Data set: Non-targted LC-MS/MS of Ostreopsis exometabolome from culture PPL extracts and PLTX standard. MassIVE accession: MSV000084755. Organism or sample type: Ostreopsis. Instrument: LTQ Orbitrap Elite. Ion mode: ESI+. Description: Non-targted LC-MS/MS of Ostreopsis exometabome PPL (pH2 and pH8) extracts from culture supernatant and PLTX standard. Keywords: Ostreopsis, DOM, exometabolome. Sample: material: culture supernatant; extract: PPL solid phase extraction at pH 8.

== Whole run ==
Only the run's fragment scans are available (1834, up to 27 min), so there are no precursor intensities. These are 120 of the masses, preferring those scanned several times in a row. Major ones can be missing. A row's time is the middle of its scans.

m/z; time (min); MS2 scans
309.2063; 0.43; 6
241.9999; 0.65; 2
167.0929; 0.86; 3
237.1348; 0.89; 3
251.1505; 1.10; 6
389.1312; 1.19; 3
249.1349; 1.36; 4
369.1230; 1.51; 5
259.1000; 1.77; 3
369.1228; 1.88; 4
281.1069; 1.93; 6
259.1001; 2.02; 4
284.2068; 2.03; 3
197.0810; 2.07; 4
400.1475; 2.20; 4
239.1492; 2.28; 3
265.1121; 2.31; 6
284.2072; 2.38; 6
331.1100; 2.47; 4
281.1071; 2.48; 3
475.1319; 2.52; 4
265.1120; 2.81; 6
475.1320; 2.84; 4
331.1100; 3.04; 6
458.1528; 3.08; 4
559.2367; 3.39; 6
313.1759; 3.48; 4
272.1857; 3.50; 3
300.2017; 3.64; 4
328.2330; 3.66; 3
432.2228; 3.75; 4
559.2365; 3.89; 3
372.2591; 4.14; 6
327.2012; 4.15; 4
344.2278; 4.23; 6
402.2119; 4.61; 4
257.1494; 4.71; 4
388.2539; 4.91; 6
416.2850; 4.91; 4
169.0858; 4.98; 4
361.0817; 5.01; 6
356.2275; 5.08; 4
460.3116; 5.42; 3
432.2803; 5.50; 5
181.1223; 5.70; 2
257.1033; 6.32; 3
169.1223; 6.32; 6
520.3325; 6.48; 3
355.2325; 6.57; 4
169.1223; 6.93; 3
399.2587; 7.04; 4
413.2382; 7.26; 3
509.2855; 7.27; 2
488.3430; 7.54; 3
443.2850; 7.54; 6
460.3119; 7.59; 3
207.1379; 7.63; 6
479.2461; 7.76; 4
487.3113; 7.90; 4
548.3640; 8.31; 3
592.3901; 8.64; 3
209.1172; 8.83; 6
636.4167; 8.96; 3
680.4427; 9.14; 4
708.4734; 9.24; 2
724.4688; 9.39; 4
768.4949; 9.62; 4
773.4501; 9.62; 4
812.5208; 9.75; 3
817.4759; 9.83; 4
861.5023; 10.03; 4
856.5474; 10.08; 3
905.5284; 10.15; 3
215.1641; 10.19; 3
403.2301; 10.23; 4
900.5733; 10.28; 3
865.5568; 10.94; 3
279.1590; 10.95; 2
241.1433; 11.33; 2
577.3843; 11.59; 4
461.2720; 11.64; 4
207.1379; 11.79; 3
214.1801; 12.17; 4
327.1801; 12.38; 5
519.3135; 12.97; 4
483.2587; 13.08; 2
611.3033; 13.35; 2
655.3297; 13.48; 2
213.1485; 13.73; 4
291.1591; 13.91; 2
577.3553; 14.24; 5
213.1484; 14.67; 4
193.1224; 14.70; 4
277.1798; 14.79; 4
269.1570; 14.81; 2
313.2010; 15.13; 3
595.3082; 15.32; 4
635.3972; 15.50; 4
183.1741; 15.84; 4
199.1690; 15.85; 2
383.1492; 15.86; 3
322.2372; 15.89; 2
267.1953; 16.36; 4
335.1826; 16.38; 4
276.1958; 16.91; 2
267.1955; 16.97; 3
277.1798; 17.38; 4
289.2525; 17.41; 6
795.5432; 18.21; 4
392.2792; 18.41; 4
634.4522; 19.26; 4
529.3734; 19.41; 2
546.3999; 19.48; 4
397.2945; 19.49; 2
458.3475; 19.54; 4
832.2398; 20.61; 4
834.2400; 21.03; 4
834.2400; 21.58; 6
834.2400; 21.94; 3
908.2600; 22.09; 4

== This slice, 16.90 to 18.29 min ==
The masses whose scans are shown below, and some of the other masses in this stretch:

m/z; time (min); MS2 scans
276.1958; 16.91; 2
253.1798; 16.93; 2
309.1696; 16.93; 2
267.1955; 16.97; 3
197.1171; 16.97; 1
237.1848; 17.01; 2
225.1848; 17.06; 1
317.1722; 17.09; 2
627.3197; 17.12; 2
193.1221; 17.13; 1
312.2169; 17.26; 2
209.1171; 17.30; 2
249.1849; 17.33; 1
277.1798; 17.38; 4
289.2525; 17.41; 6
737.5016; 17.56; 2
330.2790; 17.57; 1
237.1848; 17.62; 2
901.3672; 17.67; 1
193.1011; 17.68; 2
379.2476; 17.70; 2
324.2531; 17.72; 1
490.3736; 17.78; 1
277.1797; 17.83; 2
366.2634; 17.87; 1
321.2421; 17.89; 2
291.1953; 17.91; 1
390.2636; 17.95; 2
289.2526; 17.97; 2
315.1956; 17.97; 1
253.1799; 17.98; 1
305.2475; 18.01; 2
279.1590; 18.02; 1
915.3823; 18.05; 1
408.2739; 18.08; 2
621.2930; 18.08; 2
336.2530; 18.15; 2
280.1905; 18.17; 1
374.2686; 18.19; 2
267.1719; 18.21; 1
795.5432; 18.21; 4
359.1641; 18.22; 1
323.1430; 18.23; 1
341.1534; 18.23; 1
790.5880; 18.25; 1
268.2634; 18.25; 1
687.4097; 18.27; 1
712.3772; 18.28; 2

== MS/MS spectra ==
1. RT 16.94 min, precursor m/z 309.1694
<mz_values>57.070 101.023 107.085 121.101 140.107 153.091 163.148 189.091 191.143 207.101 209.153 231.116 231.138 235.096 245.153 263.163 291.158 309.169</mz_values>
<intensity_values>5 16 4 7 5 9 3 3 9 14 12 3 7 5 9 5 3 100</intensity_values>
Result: Ion C17H25O5+, likely [M+H]+ of C17H24O5; structure open.
Peak assignments: 57.070 C4H9+ | 101.023 C4H5O3+ | 107.085 C8H11+ | 121.101 C9H13+ (loss of C8H12O5) | 153.091 C9H13O2+ (loss of C8H12O3) | 163.148 C12H19+ (loss of C5H6O5) | 189.091 C12H13O2+ (loss of C5H12O3) | 191.143 C13H19O+ (loss of C4H6O4) | 207.101 C12H15O3+ (loss of C5H10O2) | 209.153 C13H21O2+ (loss of C4H4O3) | 231.138 C15H19O2+ (loss of C2H6O3) | 235.096 C13H15O4+ (loss of C4H10O) | 245.153 C16H21O2+ (loss of CH2O2 + H2O) | 263.163 C16H23O3+ (loss of CH2O2) | 291.158 C17H23O4+ (loss of H2O) | 309.169 C17H25O5+ precursor

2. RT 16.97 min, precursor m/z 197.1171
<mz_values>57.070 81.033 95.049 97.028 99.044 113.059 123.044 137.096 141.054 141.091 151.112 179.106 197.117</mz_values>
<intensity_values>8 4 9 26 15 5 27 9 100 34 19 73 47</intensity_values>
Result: Ion formula C11H17O3+; adduct and structure open.
Peak assignments: 57.070 C4H9+ (loss of C7H8O3) | 81.033 C5H5O+ (loss of C6H12O2) | 95.049 C6H7O+ (loss of C5H10O2) | 97.028 C5H5O2+ (loss of C6H12O) | 99.044 C5H7O2+ (loss of C6H10O) | 113.059 C6H9O2+ (loss of C5H8O) | 123.044 C7H7O2+ (loss of C4H10O) | 137.096 C9H13O+ (loss of C2H4O2) | 141.054 C7H9O3+ (loss of C4H8) | 141.091 C8H13O2+ (loss of C3H4O) | 151.112 C10H15O+ (loss of CH2O2) | 179.106 C11H15O2+ (loss of H2O) | 197.117 C11H17O3+ precursor

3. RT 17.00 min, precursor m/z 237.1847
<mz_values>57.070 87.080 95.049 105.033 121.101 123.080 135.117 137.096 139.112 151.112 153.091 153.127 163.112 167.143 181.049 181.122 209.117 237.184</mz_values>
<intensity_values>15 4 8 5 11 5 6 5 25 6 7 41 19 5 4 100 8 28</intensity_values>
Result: Ion formula C15H25O2+; adduct and structure open.
Peak assignments: 57.070 C4H9+ (loss of C11H16O2) | 87.080 C5H11O+ (loss of C10H14O) | 95.049 C6H7O+ (loss of C9H18O) | 105.033 C7H5O+ | 121.101 C9H13+ (loss of C6H12O2) | 123.080 C8H11O+ (loss of C7H14O) | 135.117 C10H15+ (loss of C5H10O2) | 137.096 C9H13O+ (loss of C6H12O) | 139.112 C9H15O+ (loss of C6H10O) | 151.112 C10H15O+ (loss of C5H10O) | 153.091 C9H13O2+ (loss of C6H12) | 153.127 C10H17O+ (loss of C5H8O) | 163.112 C11H15O+ (loss of C4H10O) | 167.143 C11H19O+ (loss of C4H6O) | 181.122 C11H17O2+ (loss of C4H8) | 237.184 C15H25O2+ precursor

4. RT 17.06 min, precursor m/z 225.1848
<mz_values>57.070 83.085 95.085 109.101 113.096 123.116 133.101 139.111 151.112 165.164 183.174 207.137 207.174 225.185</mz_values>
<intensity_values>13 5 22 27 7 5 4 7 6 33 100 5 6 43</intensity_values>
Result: Ion formula C14H25O2+; adduct and structure open.
Peak assignments: 57.070 C4H9+ (loss of C10H16O2) | 83.085 C6H11+ (loss of C8H14O2) | 95.085 C7H11+ (loss of C7H14O2) | 109.101 C8H13+ (loss of C6H12O2) | 113.096 C7H13O+ (loss of C7H12O) | 123.116 C9H15+ (loss of C5H10O2) | 139.111 C9H15O+ (loss of C5H10O) | 151.112 C10H15O+ (loss of C4H10O) | 165.164 C12H21+ (loss of C2H4O2) | 183.174 C12H23O+ (loss of C2H2O) | 207.174 C14H23O+ (loss of H2O) | 225.185 C14H25O2+ precursor

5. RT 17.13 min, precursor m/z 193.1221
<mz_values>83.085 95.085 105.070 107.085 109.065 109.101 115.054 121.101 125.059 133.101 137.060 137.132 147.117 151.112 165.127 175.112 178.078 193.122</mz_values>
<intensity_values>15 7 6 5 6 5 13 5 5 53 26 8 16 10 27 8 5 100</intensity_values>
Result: Ion formula C12H17O2+; adduct and structure open.
Peak assignments: 83.085 C6H11+ (loss of C6H6O2) | 95.085 C7H11+ (loss of C5H6O2) | 105.070 C8H9+ (loss of C4H8O2) | 107.085 C8H11+ (loss of C4H6O2) | 109.065 C7H9O+ (loss of C5H8O) | 109.101 C8H13+ (loss of C4H4O2) | 115.054 C9H7+ | 121.101 C9H13+ (loss of C3H4O2) | 125.059 C7H9O2+ (loss of C5H8) | 133.101 C10H13+ (loss of C2H4O2) | 137.060 C8H9O2+ (loss of C4H8) | 137.132 C10H17+ (loss of C2O2) | 147.117 C11H15+ (loss of CH2O2) | 151.112 C10H15O+ (loss of C2H2O) | 165.127 C11H17O+ (loss of CO) | 175.112 C12H15O+ (loss of H2O) | 193.122 C12H17O2+ precursor

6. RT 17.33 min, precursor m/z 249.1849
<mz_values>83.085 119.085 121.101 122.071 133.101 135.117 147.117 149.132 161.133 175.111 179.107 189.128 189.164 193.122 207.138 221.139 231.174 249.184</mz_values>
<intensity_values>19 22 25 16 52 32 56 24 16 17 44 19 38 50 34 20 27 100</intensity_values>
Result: Ion formula C16H25O2+; adduct and structure open.
Peak assignments: 83.085 C6H11+ (loss of C10H14O2) | 119.085 C9H11+ (loss of C7H14O2) | 121.101 C9H13+ (loss of C7H12O2) | 133.101 C10H13+ (loss of C6H12O2) | 135.117 C10H15+ (loss of C6H10O2) | 147.117 C11H15+ (loss of C5H10O2) | 149.132 C11H17+ (loss of C5H8O2) | 161.133 C12H17+ (loss of C4H8O2) | 175.111 C12H15O+ (loss of C4H10O) | 179.107 C11H15O2+ (loss of C5H10) | 189.128 C13H17O+ (loss of C3H8O) | 189.164 C14H21+ (loss of C2H4O2) | 193.122 C12H17O2+ (loss of C4H8) | 207.138 C13H19O2+ (loss of C3H6) | 231.174 C16H23O+ (loss of H2O) | 249.184 C16H25O2+ precursor

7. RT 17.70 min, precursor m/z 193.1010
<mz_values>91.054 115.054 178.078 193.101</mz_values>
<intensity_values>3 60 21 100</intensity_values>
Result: Ion formula C15H13+; adduct and structure open.
Peak assignments: 91.054 C7H7+ (loss of C8H6) | 115.054 C9H7+ (loss of C6H6) | 178.078 C14H10+• | 193.101 C15H13+ precursor

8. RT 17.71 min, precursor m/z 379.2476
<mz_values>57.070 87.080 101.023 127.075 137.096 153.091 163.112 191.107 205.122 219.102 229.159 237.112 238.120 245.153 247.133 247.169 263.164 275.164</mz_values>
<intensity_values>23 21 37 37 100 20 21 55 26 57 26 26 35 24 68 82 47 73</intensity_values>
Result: Ion formula C22H35O5+; adduct and structure open.
Peak assignments: 57.070 C4H9+ | 87.080 C5H11O+ | 101.023 C4H5O3+ | 127.075 C7H11O2+ | 137.096 C9H13O+ | 153.091 C9H13O2+ | 163.112 C11H15O+ | 191.107 C12H15O2+ (loss of C10H20O3) | 205.122 C13H17O2+ (loss of C9H18O3) | 219.102 C13H15O3+ (loss of C9H20O2) | 229.159 C16H21O+ (loss of C6H14O4) | 237.112 C13H17O4+ (loss of C9H18O) | 238.120 C13H18O4+• | 245.153 C16H21O2+ (loss of C6H14O3) | 247.133 C15H19O3+ (loss of C7H16O2) | 247.169 C16H23O2+ (loss of C6H12O3) | 263.164 C16H23O3+ (loss of C6H12O2) | 275.164 C17H23O3+ (loss of C5H12O2)

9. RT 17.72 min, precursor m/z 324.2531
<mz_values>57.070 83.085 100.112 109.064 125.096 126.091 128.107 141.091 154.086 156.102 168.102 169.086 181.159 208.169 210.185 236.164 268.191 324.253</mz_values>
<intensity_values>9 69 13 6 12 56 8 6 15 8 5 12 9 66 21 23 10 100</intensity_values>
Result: Ion C19H34NO3+, likely [M+H]+ of C19H33NO3; structure open.
Peak assignments: 57.070 C4H9+ | 83.085 C6H11+ | 100.112 C6H14N+ | 109.064 C7H9O+ | 125.096 C8H13O+ (loss of C11H21NO2) | 126.091 C7H12NO+ (loss of C12H22O2) | 128.107 C7H14NO+ (loss of C12H20O2) | 141.091 C8H13O2+ (loss of C11H21NO) | 154.086 C8H12NO2+ (loss of C11H22O) | 156.102 C8H14NO2+ (loss of C11H20O) | 168.102 C9H14NO2+ (loss of C10H20O) | 169.086 C9H13O3+ (loss of C10H21N) | 181.159 C12H21O+ (loss of C7H13NO2) | 208.169 C13H22NO+ (loss of C6H12O2) | 210.185 C13H24NO+ (loss of C6H10O2) | 236.164 C14H22NO2+ (loss of C5H12O) | 268.191 C15H26NO3+ (loss of C4H8) | 324.253 C19H34NO3+ precursor

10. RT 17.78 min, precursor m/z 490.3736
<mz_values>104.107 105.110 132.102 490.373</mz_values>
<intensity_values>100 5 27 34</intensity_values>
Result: Ion formula C26H52NO7+; adduct and structure open.
Peak assignments: 104.107 C5H14NO+ | 132.102 C6H14NO2+ | 490.373 C26H52NO7+ precursor

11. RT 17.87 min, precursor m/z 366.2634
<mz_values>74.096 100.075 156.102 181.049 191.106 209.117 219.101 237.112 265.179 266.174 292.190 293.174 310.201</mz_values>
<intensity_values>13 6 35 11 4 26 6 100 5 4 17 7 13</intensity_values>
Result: Tentative composition C21H36NO4+.
Peak assignments: 74.096 C4H12N+ | 100.075 C5H10NO+ | 156.102 C8H14NO2+ | 181.049 C9H9O4+ (loss of C12H27N) | 191.106 C12H15O2+ (loss of C9H21NO2) | 209.117 C12H17O3+ (loss of C9H19NO) | 237.112 C13H17O4+ (loss of C8H19N) | 265.179 C16H25O3+ (loss of C5H11NO) | 266.174 C15H24NO3+ (loss of C6H12O) | 292.190 C17H26NO3+ (loss of C4H10O) | 293.174 C17H25O4+ (loss of C4H11N) | 310.201 C17H28NO4+ (loss of C4H8)

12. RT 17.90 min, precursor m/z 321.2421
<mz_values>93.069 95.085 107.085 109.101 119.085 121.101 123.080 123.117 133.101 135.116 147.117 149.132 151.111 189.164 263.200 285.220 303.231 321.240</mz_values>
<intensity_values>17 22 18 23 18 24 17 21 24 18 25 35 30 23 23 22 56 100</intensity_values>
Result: Ion formula C20H33O3+; adduct and structure open.
Peak assignments: 93.069 C7H9+ | 95.085 C7H11+ | 107.085 C8H11+ | 109.101 C8H13+ | 119.085 C9H11+ | 121.101 C9H13+ | 123.080 C8H11O+ (loss of C12H22O2) | 123.117 C9H15+ (loss of C11H18O3) | 133.101 C10H13+ (loss of C10H20O3) | 135.116 C10H15+ (loss of C10H18O3) | 147.117 C11H15+ (loss of C9H18O3) | 149.132 C11H17+ (loss of C9H16O3) | 151.111 C10H15O+ (loss of C10H18O2) | 189.164 C14H21+ (loss of C6H12O3) | 263.200 C17H27O2+ (loss of C3H6O) | 285.220 C20H29O+ (loss of 2 H2O) | 303.231 C20H31O2+ (loss of H2O) | 321.240 C20H33O3+ precursor

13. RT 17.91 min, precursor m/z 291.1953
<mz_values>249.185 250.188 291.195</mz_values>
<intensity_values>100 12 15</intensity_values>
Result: Ion formula C18H27O3+; adduct and structure open.
Peak assignments: 249.185 C16H25O2+ (loss of C2H2O) | 291.195 C18H27O3+ precursor

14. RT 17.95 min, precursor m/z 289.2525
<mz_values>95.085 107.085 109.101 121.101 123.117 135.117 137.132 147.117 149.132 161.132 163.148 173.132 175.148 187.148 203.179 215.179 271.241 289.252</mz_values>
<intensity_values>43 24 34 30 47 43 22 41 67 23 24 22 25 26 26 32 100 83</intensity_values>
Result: Ion C20H33O+, likely [M+H]+ of C20H32O; structure open. Likely class: Prenol lipids.
Peak assignments: 95.085 C7H11+ (loss of C13H22O) | 107.085 C8H11+ (loss of C12H22O) | 109.101 C8H13+ (loss of C12H20O) | 121.101 C9H13+ (loss of C11H20O) | 123.117 C9H15+ (loss of C11H18O) | 135.117 C10H15+ (loss of C10H18O) | 137.132 C10H17+ (loss of C10H16O) | 147.117 C11H15+ (loss of C9H18O) | 149.132 C11H17+ (loss of C9H16O) | 161.132 C12H17+ (loss of C8H16O) | 163.148 C12H19+ (loss of C8H14O) | 173.132 C13H17+ (loss of C7H16O) | 175.148 C13H19+ (loss of C7H14O) | 187.148 C14H19+ (loss of C6H14O) | 203.179 C15H23+ (loss of C5H10O) | 215.179 C16H23+ (loss of C4H10O) | 271.241 C20H31+ (loss of H2O) | 289.252 C20H33O+ precursor

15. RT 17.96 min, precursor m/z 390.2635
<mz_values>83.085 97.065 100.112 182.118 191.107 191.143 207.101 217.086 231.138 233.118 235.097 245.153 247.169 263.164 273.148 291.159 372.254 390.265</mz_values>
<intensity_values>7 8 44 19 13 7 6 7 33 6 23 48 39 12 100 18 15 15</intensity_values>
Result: Ion C23H36NO4+, likely [M+H]+ of C23H35NO4; structure open.
Peak assignments: 83.085 C6H11+ | 97.065 C6H9O+ | 100.112 C6H14N+ | 182.118 C10H16NO2+ | 191.107 C12H15O2+ (loss of C11H21NO2) | 191.143 C13H19O+ (loss of C10H17NO3) | 207.101 C12H15O3+ (loss of C11H21NO) | 217.086 C13H13O3+ (loss of C10H23NO) | 231.138 C15H19O2+ (loss of C8H17NO2) | 233.118 C14H17O3+ (loss of C9H19NO) | 235.097 C13H15O4+ (loss of C10H21N) | 245.153 C16H21O2+ (loss of C7H15NO2) | 247.169 C16H23O2+ (loss of C7H13NO2) | 263.164 C16H23O3+ (loss of C7H13NO) | 273.148 C17H21O3+ (loss of C6H15NO) | 291.159 C17H23O4+ (loss of C6H13N) | 372.254 C23H34NO3+ (loss of H2O) | 390.265 C23H36NO4+ precursor

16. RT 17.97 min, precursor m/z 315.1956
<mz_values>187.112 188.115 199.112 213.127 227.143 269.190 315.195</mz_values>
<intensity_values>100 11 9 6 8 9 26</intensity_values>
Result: 1,4a-dimethyl-9-oxo-7-propan-2-yl-3,4,10,10a-tetrahydro-2H-phenanthrene-1-carboxylic acid, C20H26O3, [M+H]+, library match (level 2). SMILES CC(C)c1ccc2c(c1)C(=O)CC1C(C)(C(=O)O)CCCC21C. Class: Lipids and lipid-like molecules / Prenol lipids.
Peak assignments: 187.112 C13H15O+ (loss of C7H12O2) | 199.112 C14H15O+ (loss of C6H12O2) | 213.127 C15H17O+ (loss of C5H10O2) | 227.143 C16H19O+ (loss of C4H8O2) | 269.190 C19H25O+ (loss of CH2O2) | 315.195 C20H27O3+ precursor

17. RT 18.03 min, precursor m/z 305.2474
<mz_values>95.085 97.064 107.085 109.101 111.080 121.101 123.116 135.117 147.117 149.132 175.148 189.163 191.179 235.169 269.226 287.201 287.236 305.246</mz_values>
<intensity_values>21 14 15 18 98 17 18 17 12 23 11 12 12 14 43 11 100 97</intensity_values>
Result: Ion formula C20H33O2+; adduct and structure open.
Peak assignments: 95.085 C7H11+ | 97.064 C6H9O+ | 107.085 C8H11+ (loss of C12H22O2) | 109.101 C8H13+ (loss of C12H20O2) | 111.080 C7H11O+ (loss of C13H22O) | 121.101 C9H13+ (loss of C11H20O2) | 123.116 C9H15+ (loss of C11H18O2) | 135.117 C10H15+ (loss of C10H18O2) | 147.117 C11H15+ (loss of C9H18O2) | 149.132 C11H17+ (loss of C9H16O2) | 175.148 C13H19+ (loss of C7H14O2) | 189.163 C14H21+ (loss of C6H12O2) | 191.179 C14H23+ (loss of C6H10O2) | 235.169 C15H23O2+ (loss of C5H10) | 269.226 C20H29+ (loss of 2 H2O) | 287.236 C20H31O+ (loss of H2O) | 305.246 C20H33O2+ precursor

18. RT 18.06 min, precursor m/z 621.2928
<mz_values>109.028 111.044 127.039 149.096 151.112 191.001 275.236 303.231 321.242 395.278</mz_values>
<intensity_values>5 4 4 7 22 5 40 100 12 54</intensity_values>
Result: Fragments with one fitting formula: 151.112 C10H15O+, 149.096 C10H13O+, 109.028 C6H5O2+. Tentative formulas, best first: C29H49O12S+, score 0.42. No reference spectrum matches.

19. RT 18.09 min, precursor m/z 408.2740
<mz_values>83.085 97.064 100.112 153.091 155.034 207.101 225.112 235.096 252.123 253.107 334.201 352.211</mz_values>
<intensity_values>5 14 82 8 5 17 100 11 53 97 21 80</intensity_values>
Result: Ion formula C23H38NO5+; adduct and structure open.
Peak assignments: 83.085 C6H11+ | 97.064 C6H9O+ | 100.112 C6H14N+ | 153.091 C9H13O2+ | 155.034 C7H7O4+ | 207.101 C12H15O3+ | 225.112 C12H17O4+ (loss of C11H21NO) | 235.096 C13H15O4+ (loss of C10H23NO) | 252.123 C13H18NO4+ (loss of C10H20O) | 253.107 C13H17O5+ (loss of C10H21N) | 334.201 C19H28NO4+ (loss of C4H10O) | 352.211 C19H30NO5+ (loss of C4H8)

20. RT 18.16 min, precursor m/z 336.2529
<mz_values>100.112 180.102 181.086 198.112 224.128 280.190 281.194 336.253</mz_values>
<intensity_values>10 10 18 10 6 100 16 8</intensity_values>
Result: Ion C20H34NO3+, likely [M+H]+ of C20H33NO3; structure open.
Peak assignments: 100.112 C6H14N+ | 180.102 C10H14NO2+ (loss of C10H20O) | 181.086 C10H13O3+ (loss of C10H21N) | 198.112 C10H16NO3+ (loss of C10H18) | 224.128 C12H18NO3+ (loss of C8H16) | 280.190 C16H26NO3+ (loss of C4H8) | 336.253 C20H34NO3+ precursor

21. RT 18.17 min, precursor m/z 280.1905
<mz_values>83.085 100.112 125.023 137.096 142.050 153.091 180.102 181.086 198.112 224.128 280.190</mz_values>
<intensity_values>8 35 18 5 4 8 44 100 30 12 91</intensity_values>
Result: Ion formula C16H26NO3+; adduct and structure open.
Peak assignments: 83.085 C6H11+ (loss of C10H15NO3) | 100.112 C6H14N+ (loss of C10H12O3) | 125.023 C6H5O3+ (loss of C10H21N) | 137.096 C9H13O+ (loss of C7H13NO2) | 142.050 C6H8NO3+ (loss of C10H18) | 153.091 C9H13O2+ (loss of C7H13NO) | 180.102 C10H14NO2+ (loss of C6H12O) | 181.086 C10H13O3+ (loss of C6H13N) | 198.112 C10H16NO3+ (loss of C6H10) | 224.128 C12H18NO3+ (loss of C4H8) | 280.190 C16H26NO3+ precursor

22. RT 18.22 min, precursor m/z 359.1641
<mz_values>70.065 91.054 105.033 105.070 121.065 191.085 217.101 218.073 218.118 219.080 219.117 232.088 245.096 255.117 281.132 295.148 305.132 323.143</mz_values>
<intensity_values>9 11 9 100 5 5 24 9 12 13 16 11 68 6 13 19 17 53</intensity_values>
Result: Ion formula C24H23O3+; adduct and structure open.
Peak assignments: 91.054 C7H7+ | 105.033 C7H5O+ | 105.070 C8H9+ | 121.065 C8H9O+ | 191.085 C15H11+ (loss of C9H12O3) | 217.101 C17H13+ (loss of C7H10O3) | 219.080 C16H11O+ (loss of C8H12O2) | 219.117 C17H15+ (loss of C7H8O3) | 232.088 C17H12O+• | 245.096 C18H13O+ (loss of C6H10O2) | 255.117 C20H15+ (loss of C4H8O3) | 281.132 C22H17+ (loss of C2H6O3) | 295.148 C23H19+ (loss of CH2O2 + H2O) | 305.132 C24H17+ (loss of 3 H2O) | 323.143 C24H19O+ (loss of 2 H2O)

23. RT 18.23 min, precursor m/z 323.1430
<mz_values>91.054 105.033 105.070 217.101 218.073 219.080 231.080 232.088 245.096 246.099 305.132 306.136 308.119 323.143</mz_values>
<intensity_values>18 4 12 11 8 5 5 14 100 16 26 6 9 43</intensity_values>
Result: Ion formula C24H19O+; adduct and structure open.
Peak assignments: 91.054 C7H7+ | 105.033 C7H5O+ | 105.070 C8H9+ | 217.101 C17H13+ (loss of C7H6O) | 219.080 C16H11O+ (loss of C8H8) | 231.080 C17H11O+ (loss of C7H8) | 232.088 C17H12O+• | 245.096 C18H13O+ (loss of C6H6) | 305.132 C24H17+ (loss of H2O) | 323.143 C24H19O+ precursor

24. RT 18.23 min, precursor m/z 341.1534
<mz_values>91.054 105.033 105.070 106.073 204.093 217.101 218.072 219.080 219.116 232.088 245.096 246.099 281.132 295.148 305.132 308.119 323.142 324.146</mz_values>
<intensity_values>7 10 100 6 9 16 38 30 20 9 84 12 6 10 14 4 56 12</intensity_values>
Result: Ion formula C24H21O2+; adduct and structure open.
Peak assignments: 91.054 C7H7+ | 105.033 C7H5O+ | 105.070 C8H9+ | 217.101 C17H13+ (loss of C7H8O2) | 218.072 C16H10O+• | 219.080 C16H11O+ (loss of C8H10O) | 219.116 C17H15+ (loss of C7H6O2) | 245.096 C18H13O+ (loss of C6H8O) | 281.132 C22H17+ (loss of C2H4O2) | 295.148 C23H19+ (loss of CH2O2) | 305.132 C24H17+ (loss of 2 H2O) | 323.142 C24H19O+ (loss of H2O)

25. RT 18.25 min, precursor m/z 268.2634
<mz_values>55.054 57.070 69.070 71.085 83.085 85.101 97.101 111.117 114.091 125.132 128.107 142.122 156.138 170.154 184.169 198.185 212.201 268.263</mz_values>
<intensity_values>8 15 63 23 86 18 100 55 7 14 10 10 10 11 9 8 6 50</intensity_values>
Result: Ion formula C17H34NO+; adduct and structure open.
Peak assignments: 55.054 C4H7+ | 57.070 C4H9+ | 69.070 C5H9+ (loss of C12H25NO) | 71.085 C5H11+ (loss of C12H23NO) | 83.085 C6H11+ (loss of C11H23NO) | 85.101 C6H13+ (loss of C11H21NO) | 97.101 C7H13+ (loss of C10H21NO) | 111.117 C8H15+ (loss of C9H19NO) | 114.091 C6H12NO+ (loss of C11H22) | 125.132 C9H17+ (loss of C8H17NO) | 128.107 C7H14NO+ (loss of C10H20) | 142.122 C8H16NO+ (loss of C9H18) | 156.138 C9H18NO+ (loss of C8H16) | 170.154 C10H20NO+ (loss of C7H14) | 184.169 C11H22NO+ (loss of C6H12) | 198.185 C12H24NO+ (loss of C5H10) | 212.201 C13H26NO+ (loss of C4H8) | 268.263 C17H34NO+ precursor

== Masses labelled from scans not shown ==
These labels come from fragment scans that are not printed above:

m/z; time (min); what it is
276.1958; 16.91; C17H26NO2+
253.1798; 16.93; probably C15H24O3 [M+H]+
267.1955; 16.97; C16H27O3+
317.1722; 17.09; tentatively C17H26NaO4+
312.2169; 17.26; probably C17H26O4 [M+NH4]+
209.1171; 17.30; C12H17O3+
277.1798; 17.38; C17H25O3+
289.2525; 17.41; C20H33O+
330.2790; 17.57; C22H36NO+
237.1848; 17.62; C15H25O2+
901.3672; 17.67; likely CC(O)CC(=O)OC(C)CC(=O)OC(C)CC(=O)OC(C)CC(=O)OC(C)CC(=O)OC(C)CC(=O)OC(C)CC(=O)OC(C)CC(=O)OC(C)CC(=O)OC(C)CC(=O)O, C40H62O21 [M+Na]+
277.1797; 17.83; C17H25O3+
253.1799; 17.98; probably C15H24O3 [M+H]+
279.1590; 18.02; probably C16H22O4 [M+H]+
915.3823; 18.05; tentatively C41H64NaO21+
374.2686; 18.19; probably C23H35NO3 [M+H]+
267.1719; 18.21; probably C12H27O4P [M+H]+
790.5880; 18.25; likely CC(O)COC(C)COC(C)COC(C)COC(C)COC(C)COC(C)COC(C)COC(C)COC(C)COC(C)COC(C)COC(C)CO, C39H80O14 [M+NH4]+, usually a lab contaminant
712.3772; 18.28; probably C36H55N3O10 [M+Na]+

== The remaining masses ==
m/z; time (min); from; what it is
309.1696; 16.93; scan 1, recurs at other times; probably C17H24O5 [M+H]+ (perhaps background, or a peak's tail)
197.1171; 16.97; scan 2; C11H17O3+
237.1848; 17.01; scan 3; C15H25O2+
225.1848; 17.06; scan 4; C14H25O2+
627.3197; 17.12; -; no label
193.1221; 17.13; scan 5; C12H17O2+
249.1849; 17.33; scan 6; C16H25O2+
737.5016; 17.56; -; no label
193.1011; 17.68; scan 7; C15H13+
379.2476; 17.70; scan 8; C22H35O5+
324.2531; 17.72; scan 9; probably C19H33NO3 [M+H]+
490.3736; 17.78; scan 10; C26H52NO7+
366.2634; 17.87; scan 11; tentatively C21H36NO4+
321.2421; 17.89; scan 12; C20H33O3+
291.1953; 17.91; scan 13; C18H27O3+
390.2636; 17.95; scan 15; probably C23H35NO4 [M+H]+
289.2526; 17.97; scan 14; probably C20H32O [M+H]+
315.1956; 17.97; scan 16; putatively 1,4a-dimethyl-9-oxo-7-propan-2-yl-3,4,10,10a-tetrahydro-2H-phenanthrene-1-carboxylic acid, C20H26O3 [M+H]+
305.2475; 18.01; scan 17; C20H33O2+
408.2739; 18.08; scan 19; C23H38NO5+
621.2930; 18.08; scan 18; no label
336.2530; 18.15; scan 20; probably C20H33NO3 [M+H]+
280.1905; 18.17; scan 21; C16H26NO3+
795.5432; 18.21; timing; probably [M+Na]+ of the molecule that gives 790.5880 (C39H80O14), usually a lab contaminant
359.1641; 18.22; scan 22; C24H23O3+
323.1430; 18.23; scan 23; C24H19O+
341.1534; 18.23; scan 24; C24H21O2+
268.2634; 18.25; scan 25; C17H34NO+
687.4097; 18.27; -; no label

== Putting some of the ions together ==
- At 18.25 min, 2 masses probably come from one molecule, likely CC(O)COC(C)COC(C)COC(C)COC(C)COC(C)COC(C)COC(C)COC(C)COC(C)COC(C)COC(C)COC(C)CO (C39H80O14), usually a lab contaminant: 790.5880 [M+NH4]+ and 795.5432 [M+Na]+.